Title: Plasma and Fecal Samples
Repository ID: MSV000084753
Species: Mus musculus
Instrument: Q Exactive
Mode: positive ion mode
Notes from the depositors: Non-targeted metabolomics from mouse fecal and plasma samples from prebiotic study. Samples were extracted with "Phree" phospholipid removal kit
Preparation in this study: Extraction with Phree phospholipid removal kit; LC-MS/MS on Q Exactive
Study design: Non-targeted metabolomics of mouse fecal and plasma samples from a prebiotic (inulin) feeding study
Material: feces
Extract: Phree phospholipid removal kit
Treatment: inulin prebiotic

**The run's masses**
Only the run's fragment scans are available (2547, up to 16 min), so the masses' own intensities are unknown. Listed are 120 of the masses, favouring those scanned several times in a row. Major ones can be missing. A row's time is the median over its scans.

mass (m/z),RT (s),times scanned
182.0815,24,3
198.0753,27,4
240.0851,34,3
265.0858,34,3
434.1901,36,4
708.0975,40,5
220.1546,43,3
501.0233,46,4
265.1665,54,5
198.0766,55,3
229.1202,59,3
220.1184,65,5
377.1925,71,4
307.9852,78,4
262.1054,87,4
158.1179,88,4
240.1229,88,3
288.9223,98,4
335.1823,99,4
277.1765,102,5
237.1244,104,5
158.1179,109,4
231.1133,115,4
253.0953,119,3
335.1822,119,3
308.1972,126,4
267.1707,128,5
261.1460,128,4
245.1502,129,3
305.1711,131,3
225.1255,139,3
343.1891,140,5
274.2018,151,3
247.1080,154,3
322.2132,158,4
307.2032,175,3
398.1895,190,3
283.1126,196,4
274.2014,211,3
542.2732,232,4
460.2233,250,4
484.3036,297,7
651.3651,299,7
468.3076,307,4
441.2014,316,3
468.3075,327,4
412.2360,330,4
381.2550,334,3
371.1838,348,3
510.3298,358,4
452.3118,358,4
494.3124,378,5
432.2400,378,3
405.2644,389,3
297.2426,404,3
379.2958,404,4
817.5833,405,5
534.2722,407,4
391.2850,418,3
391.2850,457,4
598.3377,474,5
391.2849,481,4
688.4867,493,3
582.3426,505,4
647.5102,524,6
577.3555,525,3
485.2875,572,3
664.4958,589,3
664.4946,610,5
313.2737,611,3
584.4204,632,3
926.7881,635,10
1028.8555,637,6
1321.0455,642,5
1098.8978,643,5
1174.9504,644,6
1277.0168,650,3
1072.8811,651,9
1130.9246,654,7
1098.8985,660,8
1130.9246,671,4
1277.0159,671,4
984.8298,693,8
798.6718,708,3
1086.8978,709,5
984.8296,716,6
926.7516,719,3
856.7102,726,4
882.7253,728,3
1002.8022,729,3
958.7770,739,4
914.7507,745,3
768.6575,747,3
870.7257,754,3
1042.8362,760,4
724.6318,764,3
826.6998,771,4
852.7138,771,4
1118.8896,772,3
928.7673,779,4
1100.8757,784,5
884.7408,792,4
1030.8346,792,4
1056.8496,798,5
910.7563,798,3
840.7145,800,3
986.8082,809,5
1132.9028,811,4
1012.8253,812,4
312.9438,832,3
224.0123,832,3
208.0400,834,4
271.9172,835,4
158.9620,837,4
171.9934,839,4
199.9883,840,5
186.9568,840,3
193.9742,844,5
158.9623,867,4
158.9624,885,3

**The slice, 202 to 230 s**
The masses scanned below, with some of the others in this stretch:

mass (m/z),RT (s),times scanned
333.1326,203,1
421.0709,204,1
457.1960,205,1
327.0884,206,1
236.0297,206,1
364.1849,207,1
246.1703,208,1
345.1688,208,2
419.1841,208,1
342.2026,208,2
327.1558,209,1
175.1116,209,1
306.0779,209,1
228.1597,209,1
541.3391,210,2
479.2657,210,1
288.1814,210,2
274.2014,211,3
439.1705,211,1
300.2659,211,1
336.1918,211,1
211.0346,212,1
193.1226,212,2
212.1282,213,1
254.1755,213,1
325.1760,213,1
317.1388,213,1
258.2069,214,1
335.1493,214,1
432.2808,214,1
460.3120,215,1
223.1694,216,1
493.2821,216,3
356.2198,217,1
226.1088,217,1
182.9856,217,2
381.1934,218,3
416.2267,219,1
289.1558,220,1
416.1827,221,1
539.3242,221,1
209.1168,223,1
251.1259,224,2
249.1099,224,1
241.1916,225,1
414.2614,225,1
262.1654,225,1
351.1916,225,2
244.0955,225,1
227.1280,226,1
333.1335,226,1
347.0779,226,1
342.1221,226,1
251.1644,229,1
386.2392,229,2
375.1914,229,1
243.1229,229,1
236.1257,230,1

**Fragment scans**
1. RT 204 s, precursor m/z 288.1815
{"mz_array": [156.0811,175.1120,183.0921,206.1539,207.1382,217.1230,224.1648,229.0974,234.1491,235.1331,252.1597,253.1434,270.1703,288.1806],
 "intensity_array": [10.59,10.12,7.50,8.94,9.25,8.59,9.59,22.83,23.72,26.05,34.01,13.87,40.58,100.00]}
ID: Tentative composition C14H26NO5+. Confidence 0.70.
Peak formulas, by exact mass:
  288.1806 = C14H26NO5+ precursor
  270.1703 = C14H24NO4+ (loss of H2O)
  253.1434 = C14H21O4+ (loss of H2O + NH3)
  252.1597 = C14H22NO3+ (loss of 2 H2O)
  235.1331 = C14H19O3+ (loss of 2 H2O + NH3)
  234.1491 = C14H20NO2+ (loss of 3 H2O)
  224.1648 = C13H22NO2+ (loss of CH2O2 + H2O)
  217.1230 = C14H17O2+
  207.1382 = C13H19O2+
  206.1539 = C13H20NO+
  175.1120 = C12H15O+
  156.0811 = C11H10N+

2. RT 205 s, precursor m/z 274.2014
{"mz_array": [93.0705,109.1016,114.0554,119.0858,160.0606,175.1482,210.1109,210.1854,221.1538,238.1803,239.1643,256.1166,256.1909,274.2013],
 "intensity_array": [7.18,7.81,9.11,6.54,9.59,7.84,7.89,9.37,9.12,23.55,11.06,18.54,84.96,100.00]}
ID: Level 4: C14H27NO4 | [M+H]+.
Peak formulas, by exact mass:
  274.2013 = C14H28NO4+ precursor
  256.1909 = C14H26NO3+ (loss of H2O)
  239.1643 = C14H23O3+ (loss of H2O + NH3)
  238.1803 = C14H24NO2+ (loss of 2 H2O)
  221.1538 = C14H21O2+ (loss of 2 H2O + NH3)
  210.1854 = C13H24NO+ (loss of CH2O2 + H2O)
  175.1482 = C13H19+
  160.0606 = C6H10NO4+
  119.0858 = C9H11+
  114.0554 = C5H8NO2+
  109.1016 = C8H13+
  93.0705 = C7H9+

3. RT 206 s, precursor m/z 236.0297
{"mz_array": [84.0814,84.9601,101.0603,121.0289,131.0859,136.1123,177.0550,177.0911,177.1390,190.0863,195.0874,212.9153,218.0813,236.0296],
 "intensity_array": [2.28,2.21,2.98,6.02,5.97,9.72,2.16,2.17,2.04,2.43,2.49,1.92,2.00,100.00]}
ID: No annotation.

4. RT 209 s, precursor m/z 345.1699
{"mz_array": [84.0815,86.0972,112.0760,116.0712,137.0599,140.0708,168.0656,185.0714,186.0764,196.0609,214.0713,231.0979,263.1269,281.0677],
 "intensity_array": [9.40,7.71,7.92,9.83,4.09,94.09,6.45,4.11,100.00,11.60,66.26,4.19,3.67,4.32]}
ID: By mass alone: 116.0712 C5H10NO2+, 112.0760 C6H10NO+, 86.0972 C5H12N+, 84.0815 C5H10N+.

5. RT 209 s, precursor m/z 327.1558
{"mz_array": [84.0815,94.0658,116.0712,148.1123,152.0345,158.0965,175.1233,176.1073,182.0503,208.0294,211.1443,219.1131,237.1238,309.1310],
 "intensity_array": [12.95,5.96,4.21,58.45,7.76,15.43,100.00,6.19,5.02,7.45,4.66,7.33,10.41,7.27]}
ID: Tentative composition C15H23N2O6+. This scan alone may not settle the call. Confidence 0.77.
Peak formulas, by exact mass:
  237.1238 = C12H17N2O3+ (loss of C3H6O3)
  219.1131 = C12H15N2O2+
  211.1443 = C11H19N2O2+
  176.1073 = C11H14NO+
  175.1233 = C11H15N2+
  158.0965 = C11H12N+
  152.0345 = C7H6NO3+
  148.1123 = C10H14N+
  116.0712 = C5H10NO2+
  94.0658 = C6H8N+
  84.0815 = C5H10N+

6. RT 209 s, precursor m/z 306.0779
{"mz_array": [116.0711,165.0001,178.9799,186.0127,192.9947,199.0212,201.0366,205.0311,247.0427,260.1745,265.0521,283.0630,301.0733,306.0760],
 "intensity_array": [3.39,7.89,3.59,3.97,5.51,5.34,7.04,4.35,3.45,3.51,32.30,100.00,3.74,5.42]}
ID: Reads as iron adduct ion (FeC14H20NO3+). Confidence 0.67.

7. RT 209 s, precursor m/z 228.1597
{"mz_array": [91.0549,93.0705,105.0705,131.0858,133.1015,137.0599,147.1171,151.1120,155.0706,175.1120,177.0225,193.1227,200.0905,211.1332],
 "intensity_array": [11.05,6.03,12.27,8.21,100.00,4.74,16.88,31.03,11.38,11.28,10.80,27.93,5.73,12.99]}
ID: The ion is C12H22NO3+. Confidence 1.00.
Peak formulas, by exact mass:
  211.1332 = C12H19O3+ (loss of NH3)
  193.1227 = C12H17O2+ (loss of H2O + NH3)
  175.1120 = C12H15O+ (loss of 2 H2O + NH3)
  155.0706 = C8H11O3+ (loss of C4H11N)
  151.1120 = C10H15O+ (loss of C2H7NO2)
  147.1171 = C11H15+
  133.1015 = C10H13+
  131.0858 = C10H11+
  105.0705 = C8H9+
  93.0705 = C7H9+
  91.0549 = C7H7+

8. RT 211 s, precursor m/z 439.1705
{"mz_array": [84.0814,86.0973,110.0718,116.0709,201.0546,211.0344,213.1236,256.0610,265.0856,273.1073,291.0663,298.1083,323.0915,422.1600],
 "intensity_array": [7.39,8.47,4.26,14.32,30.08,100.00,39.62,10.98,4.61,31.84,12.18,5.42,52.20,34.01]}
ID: By mass alone: 116.0709 C5H10NO2+, 86.0973 C5H12N+, 84.0814 C5H10N+. Tentative formulas, best first: C20H27N2O9+ 0.13.

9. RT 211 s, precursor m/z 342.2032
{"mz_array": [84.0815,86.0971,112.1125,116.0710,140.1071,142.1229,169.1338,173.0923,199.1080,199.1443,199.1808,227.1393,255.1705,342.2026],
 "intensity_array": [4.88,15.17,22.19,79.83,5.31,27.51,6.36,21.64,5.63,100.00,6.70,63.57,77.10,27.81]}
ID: Likely formula C16H27N3O5 ([M+H]+, ion C16H28N3O5+). Confidence 0.77.
Peak formulas, by exact mass:
  342.2026 = C16H28N3O5+ precursor
  255.1705 = C13H23N2O3+ (loss of C3H5NO2)
  227.1393 = C11H19N2O3+
  199.1808 = C11H23N2O+
  199.1443 = C10H19N2O2+
  199.1080 = C9H15N2O3+
  173.0923 = C7H13N2O3+
  169.1338 = C9H17N2O+
  142.1229 = C8H16NO+
  140.1071 = C8H14NO+
  116.0710 = C5H10NO2+
  112.1125 = C7H14N+
  86.0971 = C5H12N+
  84.0815 = C5H10N+

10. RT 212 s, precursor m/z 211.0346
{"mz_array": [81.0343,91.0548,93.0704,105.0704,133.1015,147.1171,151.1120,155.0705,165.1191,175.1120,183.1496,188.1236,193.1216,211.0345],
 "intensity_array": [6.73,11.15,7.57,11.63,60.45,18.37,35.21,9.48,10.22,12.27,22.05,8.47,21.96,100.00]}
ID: By mass alone: 81.0343 C5H5O+.

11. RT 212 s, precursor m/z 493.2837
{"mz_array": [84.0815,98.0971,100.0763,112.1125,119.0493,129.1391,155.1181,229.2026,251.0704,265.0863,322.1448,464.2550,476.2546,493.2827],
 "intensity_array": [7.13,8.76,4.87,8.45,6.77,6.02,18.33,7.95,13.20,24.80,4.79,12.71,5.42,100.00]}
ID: [M+H]+ of C28H36N4O4; a weak lead is O=C1C2c3cc(ccc3OC2c2ccc(O)cc2)C2CC(O)=NCCCN1CCCCNCCCN2 or something close to it. Confidence 0.51. Class: 2-arylbenzofuran flavonoids.
Peak formulas, by exact mass:
  493.2827 = C28H37N4O4+ precursor
  476.2546 = C28H34N3O4+ (loss of NH3)
  464.2550 = C27H34N3O4+ (loss of CH3N)
  322.1448 = C20H20NO3+
  265.0863 = C17H13O3+
  251.0704 = C16H11O3+
  229.2026 = C11H25N4O+
  155.1181 = C8H15N2O+
  129.1391 = C7H17N2+
  119.0493 = C8H7O+
  112.1125 = C7H14N+
  100.0763 = C5H10NO+
  98.0971 = C6H12N+
  84.0815 = C5H10N+
Chance of each structure for C28H36N4O4 [M+H]+:
  O=C1C2c3cc(ccc3OC2c2ccc(O)cc2)C2CC(O)=NCCCN1CCCCNCCCN2: 35%
  O=C1CC2NCCCNCCCCN(CCCN1)C(=O)C=Cc1ccc(O)c(c1)Oc1ccc2cc1: 12%
  O=C1CC2NCCCNCCCCN(CCCN1)C(=O)C1c3c(cccc32)OC1c1ccc(O)cc1: 11%
  O=C1CC2NCCCCNCCCN(CCCN1)C(=O)C1c3cc2ccc3OC1c1ccc(O)cc1: 6%
  other: 36%

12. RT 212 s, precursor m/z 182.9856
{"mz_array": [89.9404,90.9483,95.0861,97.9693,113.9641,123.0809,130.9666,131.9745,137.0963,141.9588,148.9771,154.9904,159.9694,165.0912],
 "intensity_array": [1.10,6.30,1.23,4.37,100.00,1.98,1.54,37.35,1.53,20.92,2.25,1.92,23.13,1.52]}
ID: Likely inorganic or metal-containing ion. Confidence 0.80.

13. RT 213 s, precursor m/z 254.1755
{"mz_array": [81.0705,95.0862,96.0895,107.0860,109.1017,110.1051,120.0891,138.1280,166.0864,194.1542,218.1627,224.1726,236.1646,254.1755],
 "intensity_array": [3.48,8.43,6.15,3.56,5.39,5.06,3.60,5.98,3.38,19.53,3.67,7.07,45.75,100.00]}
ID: The ion is C14H24NO3+. Confidence 0.97.
Peak formulas, by exact mass:
  254.1755 = C14H24NO3+ precursor
  236.1646 = C14H22NO2+ (loss of H2O)
  194.1542 = C12H20NO+ (loss of C2H4O2)
  166.0864 = C9H12NO2+ (loss of C5H12O)
  138.1280 = C9H16N+
  109.1017 = C8H13+
  107.0860 = C8H11+
  95.0862 = C7H11+
  81.0705 = C6H9+
Chance of each structure for C14H23NO3 [M+H]+:
  Myxofacycline B, CCCCCCCc1cc(CCCC(=O)O)no1: 11%
  other: 89%

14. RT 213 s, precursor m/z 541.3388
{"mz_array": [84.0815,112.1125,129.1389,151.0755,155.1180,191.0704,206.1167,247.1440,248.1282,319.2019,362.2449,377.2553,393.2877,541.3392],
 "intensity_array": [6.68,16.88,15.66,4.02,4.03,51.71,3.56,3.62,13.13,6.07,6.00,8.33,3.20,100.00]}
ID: Likely formula C30H44N4O5 ([M+H]+, ion C30H45N4O5+). Confidence 0.90.
Peak formulas, by exact mass:
  541.3392 = C30H45N4O5+ precursor
  393.2877 = C21H37N4O3+
  377.2553 = C20H33N4O3+
  362.2449 = C20H32N3O3+
  319.2019 = C18H27N2O3+
  248.1282 = C14H18NO3+
  247.1440 = C14H19N2O2+
  191.0704 = C11H11O3+
  155.1180 = C8H15N2O+
  151.0755 = C9H11O2+
  129.1389 = C7H17N2+
  112.1125 = C7H14N+
  84.0815 = C5H10N+

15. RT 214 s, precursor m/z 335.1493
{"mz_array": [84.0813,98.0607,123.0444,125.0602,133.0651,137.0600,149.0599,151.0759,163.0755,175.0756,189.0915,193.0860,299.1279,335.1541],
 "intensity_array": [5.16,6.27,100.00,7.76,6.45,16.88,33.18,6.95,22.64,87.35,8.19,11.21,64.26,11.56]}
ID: Likely formula C18H22O6 ([M+H]+, ion C18H23O6+). Confidence 0.93.
Peak formulas, by exact mass:
  299.1279 = C18H19O4+ (loss of 2 H2O)
  193.0860 = C11H13O3+
  189.0915 = C12H13O2+
  175.0756 = C11H11O2+
  163.0755 = C10H11O2+
  151.0759 = C9H11O2+
  149.0599 = C9H9O2+
  137.0600 = C8H9O2+
  133.0651 = C9H9O+
  125.0602 = C7H9O2+
  123.0444 = C7H7O2+

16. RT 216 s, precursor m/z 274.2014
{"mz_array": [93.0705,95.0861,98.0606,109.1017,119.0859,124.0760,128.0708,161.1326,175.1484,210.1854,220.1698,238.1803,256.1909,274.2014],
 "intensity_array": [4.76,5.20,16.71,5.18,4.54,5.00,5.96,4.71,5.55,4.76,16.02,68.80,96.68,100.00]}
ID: Likely formula C14H27NO4 ([M+H]+, ion C14H28NO4+). Confidence 0.88.
Peak formulas, by exact mass:
  274.2014 = C14H28NO4+ precursor
  256.1909 = C14H26NO3+ (loss of H2O)
  238.1803 = C14H24NO2+ (loss of 2 H2O)
  220.1698 = C14H22NO+ (loss of 3 H2O)
  210.1854 = C13H24NO+ (loss of CH2O2 + H2O)
  175.1484 = C13H19+
  161.1326 = C12H17+
  128.0708 = C6H10NO2+
  124.0760 = C7H10NO+
  119.0859 = C9H11+
  109.1017 = C8H13+
  98.0606 = C5H8NO+
  95.0861 = C7H11+
  93.0705 = C7H9+

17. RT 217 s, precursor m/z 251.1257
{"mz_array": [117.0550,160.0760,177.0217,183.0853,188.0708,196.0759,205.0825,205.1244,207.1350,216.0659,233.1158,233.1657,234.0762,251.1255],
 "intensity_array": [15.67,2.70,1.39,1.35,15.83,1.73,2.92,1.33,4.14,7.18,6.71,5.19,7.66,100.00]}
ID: Likely formula C12H20O4 ([M+Na]+, ion C12H20NaO4+).

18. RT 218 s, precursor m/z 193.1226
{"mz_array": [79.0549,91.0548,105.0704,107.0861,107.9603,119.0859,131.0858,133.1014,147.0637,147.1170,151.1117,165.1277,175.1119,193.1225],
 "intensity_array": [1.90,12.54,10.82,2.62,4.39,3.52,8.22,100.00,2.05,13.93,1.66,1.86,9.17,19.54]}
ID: Likely Jasmonic acid, CCC=CCC1C(=O)CCC1CC(=O)O or a close isomer (C12H18O3, [M+H-H2O]+). Confidence 0.81.
Peak formulas, by exact mass:
  193.1225 = C12H17O2+ precursor
  175.1119 = C12H15O+ (loss of H2O)
  147.1170 = C11H15+ (loss of CH2O2)
  133.1014 = C10H13+ (loss of C2H4O2)
  131.0858 = C10H11+ (loss of C2H6O2)
  105.0704 = C8H9+ (loss of C4H8O2)
  91.0548 = C7H7+
Chance of each structure for C12H18O3 [M+H-H2O]+:
  Jasmonic acid, CCC=CCC1C(=O)CCC1CC(=O)O: 37%
  other: 63%

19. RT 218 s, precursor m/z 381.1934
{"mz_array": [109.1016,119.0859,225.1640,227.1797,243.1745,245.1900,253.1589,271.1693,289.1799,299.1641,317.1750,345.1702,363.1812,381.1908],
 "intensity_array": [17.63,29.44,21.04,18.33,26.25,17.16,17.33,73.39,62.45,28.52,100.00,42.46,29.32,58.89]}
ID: Likely formula C20H28O7 ([M+H]+, ion C20H29O7+). Confidence 0.73.
Peak formulas, by exact mass:
  381.1908 = C20H29O7+ precursor
  363.1812 = C20H27O6+ (loss of H2O)
  345.1702 = C20H25O5+ (loss of 2 H2O)
  317.1750 = C19H25O4+ (loss of CH2O2 + H2O)
  299.1641 = C19H23O3+
  289.1799 = C18H25O3+ (loss of C2H4O4)
  271.1693 = C18H23O2+
  253.1589 = C18H21O+
  245.1900 = C17H25O+
  243.1745 = C17H23O+
  227.1797 = C17H23+
  225.1640 = C17H21+
  119.0859 = C9H11+
  109.1016 = C8H13+

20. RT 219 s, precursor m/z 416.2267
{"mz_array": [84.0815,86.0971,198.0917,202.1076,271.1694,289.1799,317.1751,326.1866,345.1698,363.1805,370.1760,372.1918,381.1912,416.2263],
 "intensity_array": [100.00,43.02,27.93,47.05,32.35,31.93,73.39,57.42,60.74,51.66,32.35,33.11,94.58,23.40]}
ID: Tentative composition C20H34NO8+. This scan alone may not settle the call. Confidence 0.88.
Peak formulas, by exact mass:
  416.2263 = C20H34NO8+ precursor
  381.1912 = C20H29O7+ (loss of H2O + NH3)
  363.1805 = C20H27O6+ (loss of 2 H2O + NH3)
  345.1698 = C20H25O5+
  317.1751 = C19H25O4+
  289.1799 = C18H25O3+
  271.1694 = C18H23O2+
  202.1076 = C9H16NO4+
  198.0917 = C13H12NO+

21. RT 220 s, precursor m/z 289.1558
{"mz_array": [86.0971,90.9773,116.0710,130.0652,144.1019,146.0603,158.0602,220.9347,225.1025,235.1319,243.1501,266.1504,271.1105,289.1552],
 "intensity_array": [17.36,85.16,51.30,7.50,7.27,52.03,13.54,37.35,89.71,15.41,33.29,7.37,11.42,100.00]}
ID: Likely formula C16H20N2O3 ([M+H]+, ion C16H21N2O3+). Confidence 0.89.
Peak formulas, by exact mass:
  289.1552 = C16H21N2O3+ precursor
  243.1501 = C15H19N2O+ (loss of CH2O2)
  225.1025 = C14H13N2O+
  158.0602 = C10H8NO+
  146.0603 = C9H8NO+
  144.1019 = C7H14NO2+
  130.0652 = C9H8N+
  116.0710 = C5H10NO2+
  86.0971 = C5H12N+

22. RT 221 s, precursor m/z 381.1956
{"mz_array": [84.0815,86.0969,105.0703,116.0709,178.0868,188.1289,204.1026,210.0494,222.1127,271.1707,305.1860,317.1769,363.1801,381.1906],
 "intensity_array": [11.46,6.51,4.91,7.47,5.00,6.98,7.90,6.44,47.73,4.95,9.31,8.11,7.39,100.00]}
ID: By mass alone: 116.0709 C5H10NO2+, 105.0703 C8H9+, 86.0969 C5H12N+, 84.0815 C5H10N+. Tentative formulas, best first: C18H29N4O3S+ 0.10.

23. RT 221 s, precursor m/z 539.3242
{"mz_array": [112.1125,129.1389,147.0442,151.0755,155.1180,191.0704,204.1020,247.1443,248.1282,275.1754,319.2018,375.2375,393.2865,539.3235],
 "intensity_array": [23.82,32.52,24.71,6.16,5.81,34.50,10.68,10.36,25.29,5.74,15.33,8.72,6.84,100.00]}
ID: Likely formula C30H42N4O5 ([M+H]+, ion C30H43N4O5+). Confidence 0.97.
Peak formulas, by exact mass:
  539.3235 = C30H43N4O5+ precursor
  393.2865 = C21H37N4O3+
  319.2018 = C18H27N2O3+
  275.1754 = C16H23N2O2+
  248.1282 = C14H18NO3+
  247.1443 = C14H19N2O2+
  204.1020 = C12H14NO2+
  191.0704 = C11H11O3+
  155.1180 = C8H15N2O+
  151.0755 = C9H11O2+
  147.0442 = C9H7O2+
  129.1389 = C7H17N2+
  112.1125 = C7H14N+
Chance of each structure for C30H42N4O5 [M+H]+:
  COc1ccc(C=CC(=O)N2CCCCNCCCNC(c3ccc(O)cc3)CC(=O)NCCC2)cc1OC (in silico): 13%
  other: 87%

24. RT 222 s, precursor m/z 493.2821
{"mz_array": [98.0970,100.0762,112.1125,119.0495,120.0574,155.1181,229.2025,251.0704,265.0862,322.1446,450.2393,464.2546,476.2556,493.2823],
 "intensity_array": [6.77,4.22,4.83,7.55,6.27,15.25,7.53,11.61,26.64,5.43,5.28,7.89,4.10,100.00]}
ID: [M+H]+ of C28H36N4O4; a weak lead is O=C1C2c3cc(ccc3OC2c2ccc(O)cc2)C2CC(O)=NCCCN1CCCCNCCCN2 or something close to it. Confidence 0.52. Class: 2-arylbenzofuran flavonoids.
Peak formulas, by exact mass:
  493.2823 = C28H37N4O4+ precursor
  476.2556 = C28H34N3O4+ (loss of NH3)
  464.2546 = C27H34N3O4+ (loss of CH3N)
  450.2393 = C26H32N3O4+ (loss of C2H5N)
  322.1446 = C20H20NO3+
  265.0862 = C17H13O3+
  251.0704 = C16H11O3+
  229.2025 = C11H25N4O+
  155.1181 = C8H15N2O+
  120.0574 = C8H8O+•
  119.0495 = C8H7O+
  112.1125 = C7H14N+
  100.0762 = C5H10NO+
  98.0970 = C6H12N+
Chance of each structure for C28H36N4O4 [M+H]+:
  O=C1C2c3cc(ccc3OC2c2ccc(O)cc2)C2CC(O)=NCCCN1CCCCNCCCN2: 35%
  O=C1CC2NCCCNCCCCN(CCCN1)C(=O)C=Cc1ccc(O)c(c1)Oc1ccc2cc1: 12%
  O=C1CC2NCCCNCCCCN(CCCN1)C(=O)C1c3c(cccc32)OC1c1ccc(O)cc1: 11%
  O=C1CC2NCCCCNCCCN(CCCN1)C(=O)C1c3cc2ccc3OC1c1ccc(O)cc1: 6%
  other: 36%

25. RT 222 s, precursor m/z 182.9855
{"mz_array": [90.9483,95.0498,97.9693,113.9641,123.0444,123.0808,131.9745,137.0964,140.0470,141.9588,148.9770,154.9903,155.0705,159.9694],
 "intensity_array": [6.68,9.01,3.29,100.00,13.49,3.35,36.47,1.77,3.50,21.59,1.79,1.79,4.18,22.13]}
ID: Likely inorganic or metal-containing ion. Confidence 0.80.

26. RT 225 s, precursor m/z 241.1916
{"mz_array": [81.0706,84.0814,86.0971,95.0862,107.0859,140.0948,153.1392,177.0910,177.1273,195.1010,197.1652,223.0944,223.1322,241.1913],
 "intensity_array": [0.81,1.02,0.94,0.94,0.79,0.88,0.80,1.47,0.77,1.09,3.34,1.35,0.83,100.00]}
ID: By mass alone: 153.1392 C9H17N2+, 107.0859 C8H11+, 95.0862 C7H11+, 86.0971 C5H12N+, 84.0814 C5H10N+, 81.0706 C6H9+.

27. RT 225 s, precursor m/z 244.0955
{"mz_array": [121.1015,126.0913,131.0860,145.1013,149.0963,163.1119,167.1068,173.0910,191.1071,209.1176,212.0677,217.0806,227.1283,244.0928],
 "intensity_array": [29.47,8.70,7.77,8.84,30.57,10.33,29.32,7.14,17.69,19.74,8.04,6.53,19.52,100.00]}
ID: By mass alone: 145.1013 C11H13+, 131.0860 C10H11+, 121.1015 C9H13+.

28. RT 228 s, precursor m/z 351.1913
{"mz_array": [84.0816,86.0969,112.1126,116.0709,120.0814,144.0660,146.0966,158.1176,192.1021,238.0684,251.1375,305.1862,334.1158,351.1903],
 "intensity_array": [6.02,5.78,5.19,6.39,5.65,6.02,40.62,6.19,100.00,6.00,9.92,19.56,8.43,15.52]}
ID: Likely formula C18H26N2O5 ([M+H]+, ion C18H27N2O5+). Confidence 0.94. Class: Carboxylic acids and derivatives.
Peak formulas, by exact mass:
  351.1903 = C18H27N2O5+ precursor
  305.1862 = C17H25N2O3+ (loss of CH2O2)
  192.1021 = C11H14NO2+
  158.1176 = C8H16NO2+
  146.0966 = C10H12N+
  144.0660 = C6H10NO3+
  120.0814 = C8H10N+
  116.0709 = C5H10NO2+
  112.1126 = C7H14N+
  86.0969 = C5H12N+
  84.0816 = C5H10N+
Chance of each structure for C18H26N2O5 [M+H]+:
  CC(C)CC(NC(=O)C(C)NC(Cc1ccccc1)C(=O)O)C(=O)O (in silico): 7%
  CCC(C)C(NC(=O)C(C)NC(Cc1ccccc1)C(=O)O)C(=O)O (in silico): 6%
  other: 87%

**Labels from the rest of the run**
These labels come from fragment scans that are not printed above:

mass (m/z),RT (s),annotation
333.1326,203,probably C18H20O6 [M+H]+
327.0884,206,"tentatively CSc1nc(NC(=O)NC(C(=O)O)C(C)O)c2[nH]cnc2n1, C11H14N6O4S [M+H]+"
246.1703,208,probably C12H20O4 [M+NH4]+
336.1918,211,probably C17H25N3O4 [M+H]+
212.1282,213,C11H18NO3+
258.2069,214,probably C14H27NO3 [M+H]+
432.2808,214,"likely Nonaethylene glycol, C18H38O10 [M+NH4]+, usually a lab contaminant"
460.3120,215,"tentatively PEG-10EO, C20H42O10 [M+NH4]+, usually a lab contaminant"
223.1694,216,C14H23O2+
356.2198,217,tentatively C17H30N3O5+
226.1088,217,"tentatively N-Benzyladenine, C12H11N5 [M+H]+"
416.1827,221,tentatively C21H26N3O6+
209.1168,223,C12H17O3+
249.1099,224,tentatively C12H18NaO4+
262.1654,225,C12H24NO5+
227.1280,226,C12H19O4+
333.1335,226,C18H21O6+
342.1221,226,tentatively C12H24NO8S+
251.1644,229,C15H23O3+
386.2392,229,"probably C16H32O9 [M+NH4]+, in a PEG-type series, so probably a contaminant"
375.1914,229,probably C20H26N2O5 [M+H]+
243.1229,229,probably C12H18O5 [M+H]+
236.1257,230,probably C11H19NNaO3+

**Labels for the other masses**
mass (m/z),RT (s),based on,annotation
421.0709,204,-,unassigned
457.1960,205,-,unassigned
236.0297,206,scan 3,unassigned
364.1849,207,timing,probably [M+Na]+ of the molecule that gives 342.2026 (C16H27N3O5)
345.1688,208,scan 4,unassigned
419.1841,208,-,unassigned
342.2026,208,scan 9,probably C16H27N3O5 [M+H]+
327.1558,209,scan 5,tentatively C15H23N2O6+
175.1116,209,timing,probably [M+H-2H2O]+ of the molecule that gives 193.1226 (likely Jasmonic acid or an isomer)
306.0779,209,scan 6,probably an iron adduct ion
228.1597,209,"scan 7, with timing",probably [M+NH4]+ of the molecule that gives 193.1226 (likely Jasmonic acid or an isomer)
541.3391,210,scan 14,probably C30H44N4O5 [M+H]+
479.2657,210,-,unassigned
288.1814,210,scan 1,tentatively C14H26NO5+
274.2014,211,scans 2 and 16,probably C14H27NO4 [M+H]+
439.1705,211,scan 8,unassigned
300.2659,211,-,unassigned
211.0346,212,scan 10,unassigned
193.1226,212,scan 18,"likely Jasmonic acid or an isomer, C12H18O3 [M+H-H2O]+"
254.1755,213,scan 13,C14H24NO3+
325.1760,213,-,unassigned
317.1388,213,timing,probably [M+H-H2O]+ of the molecule that gives 335.1493 (C18H22O6)
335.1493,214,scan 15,probably C18H22O6 [M+H]+
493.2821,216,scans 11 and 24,"tentatively O=C1C2c3cc(ccc3OC2c2ccc(O)cc2)C2CC(O)=NCCCN1CCCCNCCCN2 or an isomer, C28H36N4O4 [M+H]+"
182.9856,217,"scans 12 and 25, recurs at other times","probably an inorganic or metal-containing ion (perhaps background, or a peak's tail)"
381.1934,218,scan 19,probably C20H28O7 [M+H]+
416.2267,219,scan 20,tentatively C20H34NO8+
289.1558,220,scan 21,probably C16H20N2O3 [M+H]+
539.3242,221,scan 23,probably C30H42N4O5 [M+H]+
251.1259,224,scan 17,probably C12H20O4 [M+Na]+
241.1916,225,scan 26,unassigned
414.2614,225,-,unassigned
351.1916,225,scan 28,probably C18H26N2O5 [M+H]+
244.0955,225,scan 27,unassigned
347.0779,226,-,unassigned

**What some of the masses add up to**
- At 208 s, 2 masses probably come from one molecule, C16H27N3O5: 342.2026 [M+H]+ and 364.1849 [M+Na]+.
- At 212 s, 3 masses probably come from one molecule, likely Jasmonic acid or an isomer (C12H18O3): 193.1226 [M+H-H2O]+, 228.1597 [M+NH4]+ and 175.1116 [M+H-2H2O]+.
- At 214 s, 2 masses probably come from one molecule, C18H22O6: 335.1493 [M+H]+ and 317.1388 [M+H-H2O]+.